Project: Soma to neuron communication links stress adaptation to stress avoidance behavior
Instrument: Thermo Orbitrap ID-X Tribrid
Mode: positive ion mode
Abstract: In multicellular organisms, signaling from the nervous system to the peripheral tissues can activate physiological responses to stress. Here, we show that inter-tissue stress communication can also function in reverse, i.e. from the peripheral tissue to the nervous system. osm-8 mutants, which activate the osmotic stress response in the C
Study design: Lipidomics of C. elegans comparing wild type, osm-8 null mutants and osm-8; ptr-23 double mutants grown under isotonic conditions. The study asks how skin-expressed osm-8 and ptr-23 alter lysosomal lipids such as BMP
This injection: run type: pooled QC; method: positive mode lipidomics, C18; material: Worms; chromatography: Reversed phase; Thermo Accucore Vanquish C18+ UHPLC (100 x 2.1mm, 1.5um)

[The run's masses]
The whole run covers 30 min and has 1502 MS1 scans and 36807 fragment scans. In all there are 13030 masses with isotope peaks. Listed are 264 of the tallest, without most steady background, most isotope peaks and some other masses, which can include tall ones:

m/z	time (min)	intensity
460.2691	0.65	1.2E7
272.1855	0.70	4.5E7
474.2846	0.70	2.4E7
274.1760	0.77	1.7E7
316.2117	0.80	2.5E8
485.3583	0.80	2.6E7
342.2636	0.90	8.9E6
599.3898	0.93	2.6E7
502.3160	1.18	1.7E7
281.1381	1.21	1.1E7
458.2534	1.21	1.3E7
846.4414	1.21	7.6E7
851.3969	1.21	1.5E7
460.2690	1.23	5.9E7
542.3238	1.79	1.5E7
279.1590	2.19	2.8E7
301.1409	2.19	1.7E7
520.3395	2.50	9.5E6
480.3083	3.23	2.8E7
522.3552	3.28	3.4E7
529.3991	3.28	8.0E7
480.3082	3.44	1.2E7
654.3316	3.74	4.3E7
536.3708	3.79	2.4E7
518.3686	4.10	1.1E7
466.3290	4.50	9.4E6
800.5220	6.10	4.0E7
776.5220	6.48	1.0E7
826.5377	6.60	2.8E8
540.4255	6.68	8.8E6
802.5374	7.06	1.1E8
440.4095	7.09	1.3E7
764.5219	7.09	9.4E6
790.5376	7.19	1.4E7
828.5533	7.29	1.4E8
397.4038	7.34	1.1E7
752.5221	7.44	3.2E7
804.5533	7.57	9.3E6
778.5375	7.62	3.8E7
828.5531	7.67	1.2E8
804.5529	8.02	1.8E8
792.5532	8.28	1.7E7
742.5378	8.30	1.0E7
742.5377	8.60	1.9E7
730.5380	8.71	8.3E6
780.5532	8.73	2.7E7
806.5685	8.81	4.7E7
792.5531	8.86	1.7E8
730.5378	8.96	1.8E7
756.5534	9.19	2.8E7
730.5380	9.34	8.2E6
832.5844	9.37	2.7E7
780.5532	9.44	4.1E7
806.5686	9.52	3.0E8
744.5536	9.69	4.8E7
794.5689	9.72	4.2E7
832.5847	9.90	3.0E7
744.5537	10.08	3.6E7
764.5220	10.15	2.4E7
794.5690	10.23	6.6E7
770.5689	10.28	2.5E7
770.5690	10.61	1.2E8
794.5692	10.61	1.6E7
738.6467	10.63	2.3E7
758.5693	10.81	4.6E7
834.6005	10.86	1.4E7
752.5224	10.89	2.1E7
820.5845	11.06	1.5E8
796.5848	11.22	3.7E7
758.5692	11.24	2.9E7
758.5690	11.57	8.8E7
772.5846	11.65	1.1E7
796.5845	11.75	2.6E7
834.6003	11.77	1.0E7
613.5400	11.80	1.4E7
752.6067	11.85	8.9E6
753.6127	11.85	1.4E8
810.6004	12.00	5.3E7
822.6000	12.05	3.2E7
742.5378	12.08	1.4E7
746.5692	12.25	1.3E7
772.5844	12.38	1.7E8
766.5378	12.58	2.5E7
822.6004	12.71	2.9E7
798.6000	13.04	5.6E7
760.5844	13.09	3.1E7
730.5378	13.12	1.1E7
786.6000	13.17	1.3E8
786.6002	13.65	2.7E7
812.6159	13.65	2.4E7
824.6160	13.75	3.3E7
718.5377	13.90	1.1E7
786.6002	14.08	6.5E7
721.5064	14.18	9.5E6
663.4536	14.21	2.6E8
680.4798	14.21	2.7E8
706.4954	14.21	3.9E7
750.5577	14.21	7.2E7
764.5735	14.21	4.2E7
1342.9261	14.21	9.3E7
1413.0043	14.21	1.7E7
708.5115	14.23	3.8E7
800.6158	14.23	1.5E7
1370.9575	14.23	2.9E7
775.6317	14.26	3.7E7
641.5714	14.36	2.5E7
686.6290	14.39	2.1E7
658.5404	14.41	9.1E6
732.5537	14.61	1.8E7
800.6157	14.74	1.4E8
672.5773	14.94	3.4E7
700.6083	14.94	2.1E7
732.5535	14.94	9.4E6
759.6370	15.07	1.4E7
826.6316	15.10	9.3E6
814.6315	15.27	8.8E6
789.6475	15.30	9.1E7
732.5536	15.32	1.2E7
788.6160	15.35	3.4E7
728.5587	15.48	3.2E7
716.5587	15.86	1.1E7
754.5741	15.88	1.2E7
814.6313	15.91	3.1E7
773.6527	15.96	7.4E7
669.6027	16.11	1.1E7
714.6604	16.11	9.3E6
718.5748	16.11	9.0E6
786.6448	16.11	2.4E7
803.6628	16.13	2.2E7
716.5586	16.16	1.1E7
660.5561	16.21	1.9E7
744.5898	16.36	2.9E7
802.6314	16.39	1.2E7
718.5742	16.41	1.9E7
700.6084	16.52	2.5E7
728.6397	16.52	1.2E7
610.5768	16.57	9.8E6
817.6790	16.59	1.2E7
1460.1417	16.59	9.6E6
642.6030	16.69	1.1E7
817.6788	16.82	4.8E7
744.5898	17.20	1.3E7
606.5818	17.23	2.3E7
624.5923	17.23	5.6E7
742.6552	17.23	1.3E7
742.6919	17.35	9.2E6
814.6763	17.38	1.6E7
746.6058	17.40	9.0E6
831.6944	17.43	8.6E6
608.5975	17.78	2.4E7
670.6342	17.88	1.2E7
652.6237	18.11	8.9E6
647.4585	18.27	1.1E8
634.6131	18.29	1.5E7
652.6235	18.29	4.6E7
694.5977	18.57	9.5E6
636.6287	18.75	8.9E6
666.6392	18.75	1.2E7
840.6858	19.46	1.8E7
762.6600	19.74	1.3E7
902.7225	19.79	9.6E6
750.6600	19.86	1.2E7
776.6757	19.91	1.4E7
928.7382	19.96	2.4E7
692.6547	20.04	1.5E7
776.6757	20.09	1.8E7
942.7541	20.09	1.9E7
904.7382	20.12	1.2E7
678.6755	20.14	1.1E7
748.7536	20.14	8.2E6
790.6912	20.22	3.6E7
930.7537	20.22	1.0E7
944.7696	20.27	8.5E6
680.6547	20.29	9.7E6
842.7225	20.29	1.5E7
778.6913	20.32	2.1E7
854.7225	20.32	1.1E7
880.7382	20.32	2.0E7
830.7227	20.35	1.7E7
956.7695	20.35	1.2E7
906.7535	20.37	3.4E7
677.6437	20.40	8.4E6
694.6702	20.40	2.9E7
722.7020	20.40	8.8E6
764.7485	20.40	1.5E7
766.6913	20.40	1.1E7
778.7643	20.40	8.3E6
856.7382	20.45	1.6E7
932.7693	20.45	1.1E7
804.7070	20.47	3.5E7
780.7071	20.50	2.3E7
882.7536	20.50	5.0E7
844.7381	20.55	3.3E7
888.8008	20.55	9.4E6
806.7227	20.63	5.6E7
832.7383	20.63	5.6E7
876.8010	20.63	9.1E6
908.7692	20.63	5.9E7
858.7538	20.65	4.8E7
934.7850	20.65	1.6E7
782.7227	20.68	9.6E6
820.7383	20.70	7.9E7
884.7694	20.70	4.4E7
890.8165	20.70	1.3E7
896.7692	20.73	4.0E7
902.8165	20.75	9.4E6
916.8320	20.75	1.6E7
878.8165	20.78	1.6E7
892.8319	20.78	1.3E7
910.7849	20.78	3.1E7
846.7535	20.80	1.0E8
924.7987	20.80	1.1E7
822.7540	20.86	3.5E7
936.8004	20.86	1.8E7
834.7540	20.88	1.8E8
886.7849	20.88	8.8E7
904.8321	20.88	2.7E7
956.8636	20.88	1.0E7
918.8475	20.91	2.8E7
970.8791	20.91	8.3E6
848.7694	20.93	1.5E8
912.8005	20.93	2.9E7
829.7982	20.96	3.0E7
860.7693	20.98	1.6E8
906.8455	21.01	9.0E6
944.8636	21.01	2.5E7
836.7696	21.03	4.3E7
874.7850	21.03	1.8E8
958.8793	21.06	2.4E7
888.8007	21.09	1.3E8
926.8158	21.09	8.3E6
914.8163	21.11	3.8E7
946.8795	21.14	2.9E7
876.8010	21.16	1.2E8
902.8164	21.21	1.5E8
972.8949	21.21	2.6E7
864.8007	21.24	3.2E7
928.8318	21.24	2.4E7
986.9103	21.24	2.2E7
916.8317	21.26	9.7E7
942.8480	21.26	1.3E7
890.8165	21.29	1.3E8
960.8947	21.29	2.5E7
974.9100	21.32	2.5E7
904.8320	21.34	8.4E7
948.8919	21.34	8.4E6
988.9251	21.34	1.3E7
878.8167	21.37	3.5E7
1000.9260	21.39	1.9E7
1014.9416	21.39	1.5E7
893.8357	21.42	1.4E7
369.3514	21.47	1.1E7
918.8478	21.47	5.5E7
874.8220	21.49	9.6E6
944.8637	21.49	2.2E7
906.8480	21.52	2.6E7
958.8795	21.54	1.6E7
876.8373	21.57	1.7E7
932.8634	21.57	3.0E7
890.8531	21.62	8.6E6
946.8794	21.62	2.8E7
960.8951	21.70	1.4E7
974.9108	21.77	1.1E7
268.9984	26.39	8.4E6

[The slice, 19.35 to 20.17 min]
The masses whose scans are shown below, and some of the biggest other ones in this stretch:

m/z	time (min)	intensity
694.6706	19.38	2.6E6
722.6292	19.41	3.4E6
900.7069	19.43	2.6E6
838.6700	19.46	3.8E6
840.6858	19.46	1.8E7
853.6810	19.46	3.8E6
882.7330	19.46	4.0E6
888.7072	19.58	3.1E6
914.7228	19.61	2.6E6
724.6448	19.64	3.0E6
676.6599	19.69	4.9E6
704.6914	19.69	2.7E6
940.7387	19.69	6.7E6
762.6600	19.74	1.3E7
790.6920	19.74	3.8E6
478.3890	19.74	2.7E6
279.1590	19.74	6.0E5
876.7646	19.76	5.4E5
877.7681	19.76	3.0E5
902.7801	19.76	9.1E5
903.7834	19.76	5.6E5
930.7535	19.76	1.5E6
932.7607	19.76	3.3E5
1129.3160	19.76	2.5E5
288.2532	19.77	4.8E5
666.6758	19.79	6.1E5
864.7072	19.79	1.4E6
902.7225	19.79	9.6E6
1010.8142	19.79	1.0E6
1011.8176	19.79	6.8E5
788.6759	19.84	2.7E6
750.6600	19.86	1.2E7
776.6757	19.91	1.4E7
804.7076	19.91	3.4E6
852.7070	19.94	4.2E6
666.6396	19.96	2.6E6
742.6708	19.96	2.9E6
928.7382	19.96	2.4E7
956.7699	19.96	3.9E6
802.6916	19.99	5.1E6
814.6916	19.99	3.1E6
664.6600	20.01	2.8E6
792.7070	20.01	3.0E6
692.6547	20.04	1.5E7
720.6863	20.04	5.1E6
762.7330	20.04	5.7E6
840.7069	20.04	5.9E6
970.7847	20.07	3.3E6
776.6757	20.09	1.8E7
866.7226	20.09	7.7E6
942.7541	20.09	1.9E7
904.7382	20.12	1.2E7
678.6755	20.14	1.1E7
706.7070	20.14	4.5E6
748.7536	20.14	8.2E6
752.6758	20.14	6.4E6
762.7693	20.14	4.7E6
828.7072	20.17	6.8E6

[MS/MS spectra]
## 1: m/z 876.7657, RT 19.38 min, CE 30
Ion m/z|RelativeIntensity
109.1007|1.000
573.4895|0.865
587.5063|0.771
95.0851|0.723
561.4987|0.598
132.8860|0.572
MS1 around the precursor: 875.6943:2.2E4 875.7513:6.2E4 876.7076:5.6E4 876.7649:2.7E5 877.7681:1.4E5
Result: Ion formula C54H102NO7+; adduct and structure open. A better scan would help confirm this.

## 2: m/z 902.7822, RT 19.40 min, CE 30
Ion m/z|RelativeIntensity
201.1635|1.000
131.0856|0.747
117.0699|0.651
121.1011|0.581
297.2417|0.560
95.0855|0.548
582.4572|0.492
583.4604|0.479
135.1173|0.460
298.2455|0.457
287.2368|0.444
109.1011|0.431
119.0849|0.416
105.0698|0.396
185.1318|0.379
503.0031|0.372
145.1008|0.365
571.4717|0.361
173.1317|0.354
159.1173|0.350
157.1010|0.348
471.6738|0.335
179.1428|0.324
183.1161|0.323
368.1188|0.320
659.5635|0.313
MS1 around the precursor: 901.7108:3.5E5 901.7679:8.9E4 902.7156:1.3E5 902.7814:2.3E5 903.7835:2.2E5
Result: Ion C56H104NO7+, likely [M+NH4]+ of C56H100O7; structure open. Class: Glycerolipids. A better scan would help confirm this.
Annotated peaks: 95.0855 = C7H11+; 105.0698 = C8H9+; 109.1011 = C8H13+; 117.0699 = C9H9+; 119.0849 = C9H11+; 121.1011 = C9H13+; 131.0856 = C10H11+; 135.1173 = C10H15+; 145.1008 = C11H13+; 157.1010 = C12H13+; 159.1173 = C12H15+; 173.1317 = C13H17+; 179.1428 = C12H19O+; 183.1161 = C14H15+; 185.1318 = C14H17+; 201.1635 = C15H21+; 287.2368 = C20H31O+; 297.2417 = C18H33O3+; 571.4717 = C37H63O4+

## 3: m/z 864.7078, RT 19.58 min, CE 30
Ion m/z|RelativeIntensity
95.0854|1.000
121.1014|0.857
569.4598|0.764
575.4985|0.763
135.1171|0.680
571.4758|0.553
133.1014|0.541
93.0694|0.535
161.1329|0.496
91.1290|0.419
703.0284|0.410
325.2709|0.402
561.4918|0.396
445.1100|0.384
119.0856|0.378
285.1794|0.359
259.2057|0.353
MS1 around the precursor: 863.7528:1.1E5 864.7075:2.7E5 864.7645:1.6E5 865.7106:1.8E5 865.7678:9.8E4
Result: Ion C55H94NO6+, likely [M+NH4]+ of C55H90O6; structure open. Class: Glycerolipids.
Annotated peaks: 93.0694 = C7H9+; 95.0854 = C7H11+; 119.0856 = C9H11+; 121.1014 = C9H13+; 133.1014 = C10H13+; 135.1171 = C10H15+; 161.1329 = C12H17+; 259.2057 = C18H27O+

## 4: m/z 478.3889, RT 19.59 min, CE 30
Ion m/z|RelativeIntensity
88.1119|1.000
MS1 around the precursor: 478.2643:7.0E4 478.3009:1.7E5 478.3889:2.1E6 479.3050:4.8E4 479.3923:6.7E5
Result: Ion formula C29H52NO4+; adduct and structure open. Class: Steroids and steroid derivatives.
Annotated peaks: 88.1119 = C5H14N+

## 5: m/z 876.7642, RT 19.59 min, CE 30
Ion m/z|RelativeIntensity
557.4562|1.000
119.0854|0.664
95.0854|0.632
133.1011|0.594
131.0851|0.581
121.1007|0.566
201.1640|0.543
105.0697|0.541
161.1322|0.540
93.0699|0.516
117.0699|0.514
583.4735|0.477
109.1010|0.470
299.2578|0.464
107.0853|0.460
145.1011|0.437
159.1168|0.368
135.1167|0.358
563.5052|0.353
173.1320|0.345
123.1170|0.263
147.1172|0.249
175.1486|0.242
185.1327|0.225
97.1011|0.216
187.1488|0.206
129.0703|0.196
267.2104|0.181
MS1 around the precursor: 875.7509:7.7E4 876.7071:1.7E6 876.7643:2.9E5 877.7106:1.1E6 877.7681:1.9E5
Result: Ion formula C54H102NO7+; adduct and structure open. Class: Glycerolipids. A better scan would help confirm this. The spectrum may be mixed.
Annotated peaks: 93.0699 = C7H9+; 95.0854 = C7H11+; 97.1011 = C7H13+; 105.0697 = C8H9+; 107.0853 = C8H11+; 109.1010 = C8H13+; 117.0699 = C9H9+; 119.0854 = C9H11+; 121.1007 = C9H13+; 123.1170 = C9H15+; 129.0703 = C10H9+; 131.0851 = C10H11+; 133.1011 = C10H13+; 135.1167 = C10H15+; 145.1011 = C11H13+; 147.1172 = C11H15+; 159.1168 = C12H15+; 161.1322 = C12H17+; 173.1320 = C13H17+; 175.1486 = C13H19+; 185.1327 = C14H17+; 201.1640 = C15H21+; 267.2104 = C20H27+; 299.2578 = C18H35O3+

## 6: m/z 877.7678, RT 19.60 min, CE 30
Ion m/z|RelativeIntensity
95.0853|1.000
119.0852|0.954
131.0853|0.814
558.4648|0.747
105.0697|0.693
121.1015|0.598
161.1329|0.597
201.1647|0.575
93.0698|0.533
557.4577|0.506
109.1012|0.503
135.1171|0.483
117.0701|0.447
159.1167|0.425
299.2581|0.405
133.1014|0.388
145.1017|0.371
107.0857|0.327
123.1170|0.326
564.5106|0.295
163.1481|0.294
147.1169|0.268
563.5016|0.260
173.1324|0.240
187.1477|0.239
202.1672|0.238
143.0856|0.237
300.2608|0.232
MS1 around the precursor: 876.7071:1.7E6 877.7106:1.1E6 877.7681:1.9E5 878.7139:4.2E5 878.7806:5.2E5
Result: Best ion formula, uncertain: C54H102NO7+. The spectrum may be mixed.

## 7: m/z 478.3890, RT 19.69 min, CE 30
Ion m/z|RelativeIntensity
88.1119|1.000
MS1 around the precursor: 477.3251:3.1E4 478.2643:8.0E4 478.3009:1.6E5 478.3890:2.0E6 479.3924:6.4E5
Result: Ion formula C29H52NO4+; adduct and structure open. Class: Steroids and steroid derivatives.
Annotated peaks: 88.1119 = C5H14N+

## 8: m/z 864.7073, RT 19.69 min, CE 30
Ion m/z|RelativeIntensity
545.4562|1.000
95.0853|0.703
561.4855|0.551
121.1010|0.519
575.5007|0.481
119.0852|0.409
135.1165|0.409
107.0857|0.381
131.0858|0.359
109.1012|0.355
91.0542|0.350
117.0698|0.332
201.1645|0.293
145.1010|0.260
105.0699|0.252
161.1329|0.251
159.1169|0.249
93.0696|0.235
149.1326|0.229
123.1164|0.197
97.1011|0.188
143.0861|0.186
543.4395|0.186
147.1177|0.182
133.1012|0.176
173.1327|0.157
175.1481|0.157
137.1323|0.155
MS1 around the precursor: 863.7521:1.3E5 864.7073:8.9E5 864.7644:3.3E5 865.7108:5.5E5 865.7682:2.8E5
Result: Best ion formula, uncertain: C55H94NO6+.
Annotated peaks: 91.0542 = C7H7+; 93.0696 = C7H9+; 95.0853 = C7H11+; 97.1011 = C7H13+; 105.0699 = C8H9+; 107.0857 = C8H11+; 109.1012 = C8H13+; 117.0698 = C9H9+; 119.0852 = C9H11+; 121.1010 = C9H13+; 123.1164 = C9H15+; 131.0858 = C10H11+; 133.1012 = C10H13+; 135.1165 = C10H15+; 137.1323 = C10H17+; 143.0861 = C11H11+; 145.1010 = C11H13+; 149.1326 = C11H17+; 159.1169 = C12H15+; 161.1329 = C12H17+; 173.1327 = C13H17+; 175.1481 = C13H19+; 543.4395 = C35H59O4+; 545.4562 = C35H61O4+; 561.4855 = C36H65O4+; 575.5007 = C37H67O4+

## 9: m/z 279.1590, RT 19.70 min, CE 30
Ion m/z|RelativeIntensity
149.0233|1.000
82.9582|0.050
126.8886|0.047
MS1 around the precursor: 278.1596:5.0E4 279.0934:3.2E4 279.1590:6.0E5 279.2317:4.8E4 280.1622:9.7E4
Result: Ion formula C16H23O4+; adduct and structure open. Class: Benzene and substituted derivatives.
Structure candidates for C16H22O4 [M+H]+, most likely first: Dibutyl phthalate, CCCCOC(=O)c1ccccc1C(=O)OCCCC, p=0.26; Diisobutyl phthalate, CC(C)COC(=O)c1ccccc1C(=O)OCC(C)C, p=0.06; Octyl hydrogen phthalate, CCCCCCCCOC(=O)c1ccccc1C(=O)O, p=0.05; something else, p=0.63
Annotated peaks: 149.0233 = C8H5O3+

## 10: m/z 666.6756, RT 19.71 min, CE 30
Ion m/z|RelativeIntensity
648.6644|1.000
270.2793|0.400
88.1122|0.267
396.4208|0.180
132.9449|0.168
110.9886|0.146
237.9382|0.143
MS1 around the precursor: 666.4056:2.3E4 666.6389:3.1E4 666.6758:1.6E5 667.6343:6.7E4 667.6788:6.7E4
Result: Ion C43H88NO3+, likely [M+H]+ of C43H87NO3; structure open. Class: Sphingolipids.
Annotated peaks: 88.1122 = C5H14N+; 270.2793 = C17H36NO+; 648.6644 = C43H86NO2+ (loss of H2O)

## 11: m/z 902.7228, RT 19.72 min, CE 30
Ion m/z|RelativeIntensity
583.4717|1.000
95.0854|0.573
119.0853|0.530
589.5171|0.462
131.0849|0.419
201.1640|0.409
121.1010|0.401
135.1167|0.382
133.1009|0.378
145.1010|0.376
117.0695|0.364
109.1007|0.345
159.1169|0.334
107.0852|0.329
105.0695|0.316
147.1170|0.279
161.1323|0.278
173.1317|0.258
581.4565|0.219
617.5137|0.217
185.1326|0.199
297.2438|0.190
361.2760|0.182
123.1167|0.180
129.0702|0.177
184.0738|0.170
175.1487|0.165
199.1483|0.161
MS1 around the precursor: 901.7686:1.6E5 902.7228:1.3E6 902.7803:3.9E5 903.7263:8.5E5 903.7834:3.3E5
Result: Lipid: TG 55:10 (C58H92O6, [M+NH4]+).
Annotated peaks: 95.0854 = C7H11+; 105.0695 = C8H9+; 107.0852 = C8H11+; 109.1007 = C8H13+; 117.0695 = C9H9+; 119.0853 = C9H11+; 121.1010 = C9H13+; 123.1167 = C9H15+; 129.0702 = C10H9+; 131.0849 = C10H11+; 133.1009 = C10H13+; 135.1167 = C10H15+; 145.1010 = C11H13+; 147.1170 = C11H15+; 159.1169 = C12H15+; 161.1323 = C12H17+; 173.1317 = C13H17+; 175.1487 = C13H19+; 185.1326 = C14H17+; 199.1483 = C15H19+; 201.1640 = C15H21+; 297.2438 = C21H31N+•; 361.2760 = C26H35N+•; 581.4565 = C38H61O4+; 583.4717 = C38H63O4+; 589.5171 = C38H69O4+; 617.5137 = C39H69O5+

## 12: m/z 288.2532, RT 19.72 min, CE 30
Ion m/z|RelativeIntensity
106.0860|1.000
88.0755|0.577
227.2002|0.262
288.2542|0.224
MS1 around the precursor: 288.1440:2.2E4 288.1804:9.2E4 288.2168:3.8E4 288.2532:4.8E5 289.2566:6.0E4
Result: Lauryl diethanolamide, CCCCCCCCCCCC(=O)N(CCO)CCO or a close isomer (C16H33NO3, [M+H]+). Class: Fatty Acyls.
Structure candidates for C16H33NO3 [M+H]+, most likely first: Lauryl diethanolamide, CCCCCCCCCCCC(=O)N(CCO)CCO, p=0.16; something else, p=0.84
Annotated peaks: 88.0755 = C4H10NO+; 106.0860 = C4H12NO2+; 227.2002 = C14H27O2+ (loss of C2H7NO); 288.2542 = C16H34NO3+ precursor

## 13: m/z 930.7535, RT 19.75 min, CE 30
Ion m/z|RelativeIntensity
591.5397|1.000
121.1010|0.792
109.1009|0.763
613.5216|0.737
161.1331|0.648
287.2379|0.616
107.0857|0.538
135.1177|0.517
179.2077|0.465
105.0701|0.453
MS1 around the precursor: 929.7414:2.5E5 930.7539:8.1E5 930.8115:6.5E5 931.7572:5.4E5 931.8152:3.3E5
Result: Best ion formula, uncertain: C60H100NO6+. Class: Glycerolipids. A better scan would help confirm this.
Annotated peaks: 105.0701 = C8H9+; 107.0857 = C8H11+; 109.1009 = C8H13+; 121.1010 = C9H13+; 161.1331 = C12H17+; 613.5216 = C43H67NO+•

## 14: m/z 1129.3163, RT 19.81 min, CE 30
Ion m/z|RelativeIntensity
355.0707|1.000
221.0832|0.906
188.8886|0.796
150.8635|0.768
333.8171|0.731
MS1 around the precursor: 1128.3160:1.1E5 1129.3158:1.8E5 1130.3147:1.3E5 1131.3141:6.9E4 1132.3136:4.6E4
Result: Likely siloxane background ion. A better scan would help confirm this.

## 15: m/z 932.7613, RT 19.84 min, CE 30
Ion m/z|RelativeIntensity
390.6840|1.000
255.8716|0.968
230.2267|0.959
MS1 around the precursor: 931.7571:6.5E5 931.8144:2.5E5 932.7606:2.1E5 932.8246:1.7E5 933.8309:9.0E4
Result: Best ion formula, uncertain: C60H100NO6+. The selected precursor is its M+2 isotope peak.

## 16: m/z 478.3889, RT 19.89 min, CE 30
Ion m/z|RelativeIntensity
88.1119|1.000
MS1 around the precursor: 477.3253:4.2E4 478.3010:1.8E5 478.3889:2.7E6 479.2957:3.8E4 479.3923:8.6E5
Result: Ion formula C29H52NO4+; adduct and structure open. Class: Steroids and steroid derivatives.
Annotated peaks: 88.1119 = C5H14N+

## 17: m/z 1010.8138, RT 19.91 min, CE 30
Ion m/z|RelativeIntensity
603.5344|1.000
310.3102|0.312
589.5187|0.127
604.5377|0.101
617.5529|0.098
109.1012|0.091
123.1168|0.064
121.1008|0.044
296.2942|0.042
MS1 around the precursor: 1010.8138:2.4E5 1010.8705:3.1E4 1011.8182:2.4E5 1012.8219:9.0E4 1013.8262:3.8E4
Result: Ion C59H113NO9P+, likely [M+H]+ of C59H112NO9P; structure open. Class: Glycerophospholipids.
Structure candidates for C59H112NO9P [M+H]+, most likely first: CCCCCCCCC=CCCCCCCCC(=O)OCC(COP(=O)(O)OCCNC(=O)CCCCCCCCCCCCCCCCC)OC(=O)CCCCCCCC=CCCCCCCCC, p=0.44; something else, p=0.56
Annotated peaks: 109.1012 = C8H13+; 121.1008 = C9H13+; 123.1168 = C9H15+; 296.2942 = C19H38NO+; 310.3102 = C20H40NO+; 589.5187 = C38H69O4+; 603.5344 = C39H71O4+

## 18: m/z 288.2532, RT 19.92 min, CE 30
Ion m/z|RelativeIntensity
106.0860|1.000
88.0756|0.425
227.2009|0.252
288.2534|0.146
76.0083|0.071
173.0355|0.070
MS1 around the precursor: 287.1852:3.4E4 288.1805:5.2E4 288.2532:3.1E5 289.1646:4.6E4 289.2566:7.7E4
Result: Lauryl diethanolamide, CCCCCCCCCCCC(=O)N(CCO)CCO or a close isomer (C16H33NO3, [M+H]+). Class: Fatty Acyls.
Structure candidates for C16H33NO3 [M+H]+, most likely first: Lauryl diethanolamide, CCCCCCCCCCCC(=O)N(CCO)CCO, p=0.16; something else, p=0.84
Annotated peaks: 88.0756 = C4H10NO+; 106.0860 = C4H12NO2+; 227.2009 = C14H27O2+ (loss of C2H7NO); 288.2534 = C16H34NO3+ precursor

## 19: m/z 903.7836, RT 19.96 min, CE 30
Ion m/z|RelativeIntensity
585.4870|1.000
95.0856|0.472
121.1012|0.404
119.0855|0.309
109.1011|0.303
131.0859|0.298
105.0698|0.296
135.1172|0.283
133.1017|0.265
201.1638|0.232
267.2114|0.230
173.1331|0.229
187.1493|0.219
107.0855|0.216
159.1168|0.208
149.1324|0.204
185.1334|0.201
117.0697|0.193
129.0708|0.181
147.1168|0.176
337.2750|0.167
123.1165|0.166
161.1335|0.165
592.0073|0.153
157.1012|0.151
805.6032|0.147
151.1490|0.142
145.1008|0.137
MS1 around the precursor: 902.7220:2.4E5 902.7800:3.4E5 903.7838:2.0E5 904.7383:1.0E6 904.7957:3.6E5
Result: Best ion formula, uncertain: C56H104NO7+.

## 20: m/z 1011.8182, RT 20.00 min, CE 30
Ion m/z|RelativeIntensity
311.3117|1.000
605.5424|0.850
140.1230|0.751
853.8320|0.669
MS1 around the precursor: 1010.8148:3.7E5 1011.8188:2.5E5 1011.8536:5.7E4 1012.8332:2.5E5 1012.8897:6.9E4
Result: Ion formula C59H113NO9P+; adduct and structure open. The selected precursor is its M+1 isotope peak.

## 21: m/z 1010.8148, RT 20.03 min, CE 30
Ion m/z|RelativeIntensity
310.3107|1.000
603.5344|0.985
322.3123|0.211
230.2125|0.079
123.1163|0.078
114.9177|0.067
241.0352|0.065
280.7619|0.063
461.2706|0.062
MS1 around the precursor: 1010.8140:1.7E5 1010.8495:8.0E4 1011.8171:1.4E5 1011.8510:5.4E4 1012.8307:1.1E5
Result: Ion C59H113NO9P+, likely [M+H]+ of C59H112NO9P; structure open. Class: Glycerophospholipids.
Structure candidates for C59H112NO9P [M+H]+, most likely first: CCCCCCCCC=CCCCCCCCC(=O)OCC(COP(=O)(O)OCCNC(=O)CCCCCCCCCCCCCCCCC)OC(=O)CCCCCCCC=CCCCCCCCC, p=0.15; CCCCCC=CCC=CCCCCCCCCCCCC(=O)OCC(COP(=O)(O)OCCNC(=O)CCCCCCCCCCCCCCCCC)OC(=O)CCCCCCCCCCCCC, p=0.03; something else, p=0.82
Annotated peaks: 123.1163 = C9H15+; 310.3107 = C20H40NO+; 603.5344 = C39H71O4+

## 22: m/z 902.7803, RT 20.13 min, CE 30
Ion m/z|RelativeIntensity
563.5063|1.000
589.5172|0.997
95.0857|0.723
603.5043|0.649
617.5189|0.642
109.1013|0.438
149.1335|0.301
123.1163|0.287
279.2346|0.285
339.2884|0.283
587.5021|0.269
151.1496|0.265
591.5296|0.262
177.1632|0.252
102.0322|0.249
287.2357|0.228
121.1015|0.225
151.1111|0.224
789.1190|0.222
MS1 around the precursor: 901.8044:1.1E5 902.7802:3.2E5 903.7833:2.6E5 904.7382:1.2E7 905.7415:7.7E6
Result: Ion formula C56H104NO7+; adduct and structure open. Class: Glycerolipids. A better scan would help confirm this.
Annotated peaks: 95.0857 = C7H11+; 109.1013 = C8H13+; 121.1015 = C9H13+; 123.1163 = C9H15+; 151.1111 = C10H15O+; 177.1632 = C13H21+; 287.2357 = C20H31O+; 339.2884 = C21H39O3+; 587.5021 = C38H67O4+; 589.5172 = C38H69O4+

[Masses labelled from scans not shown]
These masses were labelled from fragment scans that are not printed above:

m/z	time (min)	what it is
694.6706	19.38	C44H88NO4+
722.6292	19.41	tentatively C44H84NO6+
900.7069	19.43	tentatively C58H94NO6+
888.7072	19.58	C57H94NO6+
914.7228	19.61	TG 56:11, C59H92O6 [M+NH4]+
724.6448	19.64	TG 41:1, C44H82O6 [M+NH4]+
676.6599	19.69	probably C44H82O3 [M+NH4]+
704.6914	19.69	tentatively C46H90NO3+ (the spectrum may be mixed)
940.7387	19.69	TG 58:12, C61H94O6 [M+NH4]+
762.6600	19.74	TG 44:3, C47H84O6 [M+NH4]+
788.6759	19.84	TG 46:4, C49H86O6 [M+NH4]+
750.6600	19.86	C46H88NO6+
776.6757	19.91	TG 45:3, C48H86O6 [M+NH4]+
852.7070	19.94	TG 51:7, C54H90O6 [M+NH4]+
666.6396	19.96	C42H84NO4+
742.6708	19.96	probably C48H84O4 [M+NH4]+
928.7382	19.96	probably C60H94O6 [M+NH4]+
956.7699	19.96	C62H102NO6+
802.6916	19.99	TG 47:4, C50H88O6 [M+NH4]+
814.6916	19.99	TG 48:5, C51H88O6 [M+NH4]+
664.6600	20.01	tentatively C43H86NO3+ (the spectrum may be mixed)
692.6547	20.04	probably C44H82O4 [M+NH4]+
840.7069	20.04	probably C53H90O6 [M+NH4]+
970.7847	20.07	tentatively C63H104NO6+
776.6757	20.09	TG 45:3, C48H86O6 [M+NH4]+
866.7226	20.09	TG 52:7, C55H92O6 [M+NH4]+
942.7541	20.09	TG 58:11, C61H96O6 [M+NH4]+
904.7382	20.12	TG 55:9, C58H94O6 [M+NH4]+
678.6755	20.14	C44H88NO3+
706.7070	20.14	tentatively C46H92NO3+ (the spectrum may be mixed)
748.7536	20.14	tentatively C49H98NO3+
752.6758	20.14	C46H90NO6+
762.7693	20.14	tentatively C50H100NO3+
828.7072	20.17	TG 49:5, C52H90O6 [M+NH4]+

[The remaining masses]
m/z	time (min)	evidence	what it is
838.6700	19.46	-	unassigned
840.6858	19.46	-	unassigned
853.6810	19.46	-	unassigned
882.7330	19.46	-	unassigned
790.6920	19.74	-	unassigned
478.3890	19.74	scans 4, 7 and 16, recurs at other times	C29H52NO4+ (perhaps background, or a peak's tail)
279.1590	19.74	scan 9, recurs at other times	C16H23O4+ (perhaps background, or a peak's tail)
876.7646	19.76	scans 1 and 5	probably C54H102NO7+
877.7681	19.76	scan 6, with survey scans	probably an isotope peak of 876.7646
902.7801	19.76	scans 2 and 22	probably C56H100O7 [M+NH4]+
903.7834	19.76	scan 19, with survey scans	probably an isotope peak of 902.7801
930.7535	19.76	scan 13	tentatively C60H100NO6+
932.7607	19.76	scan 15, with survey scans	probably an isotope peak of 930.7535
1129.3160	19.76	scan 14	probably a siloxane background ion
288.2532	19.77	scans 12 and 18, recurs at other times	Lauryl diethanolamide or an isomer, C16H33NO3 [M+H]+, usually a lab contaminant (perhaps background, or a peak's tail)
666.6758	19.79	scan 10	probably C43H87NO3 [M+H]+
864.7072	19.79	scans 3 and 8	probably C55H90O6 [M+NH4]+
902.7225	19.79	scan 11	TG 55:10, C58H92O6 [M+NH4]+
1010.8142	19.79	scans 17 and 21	probably C59H112NO9P [M+H]+
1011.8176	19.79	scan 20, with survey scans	probably an isotope peak of 1010.8142
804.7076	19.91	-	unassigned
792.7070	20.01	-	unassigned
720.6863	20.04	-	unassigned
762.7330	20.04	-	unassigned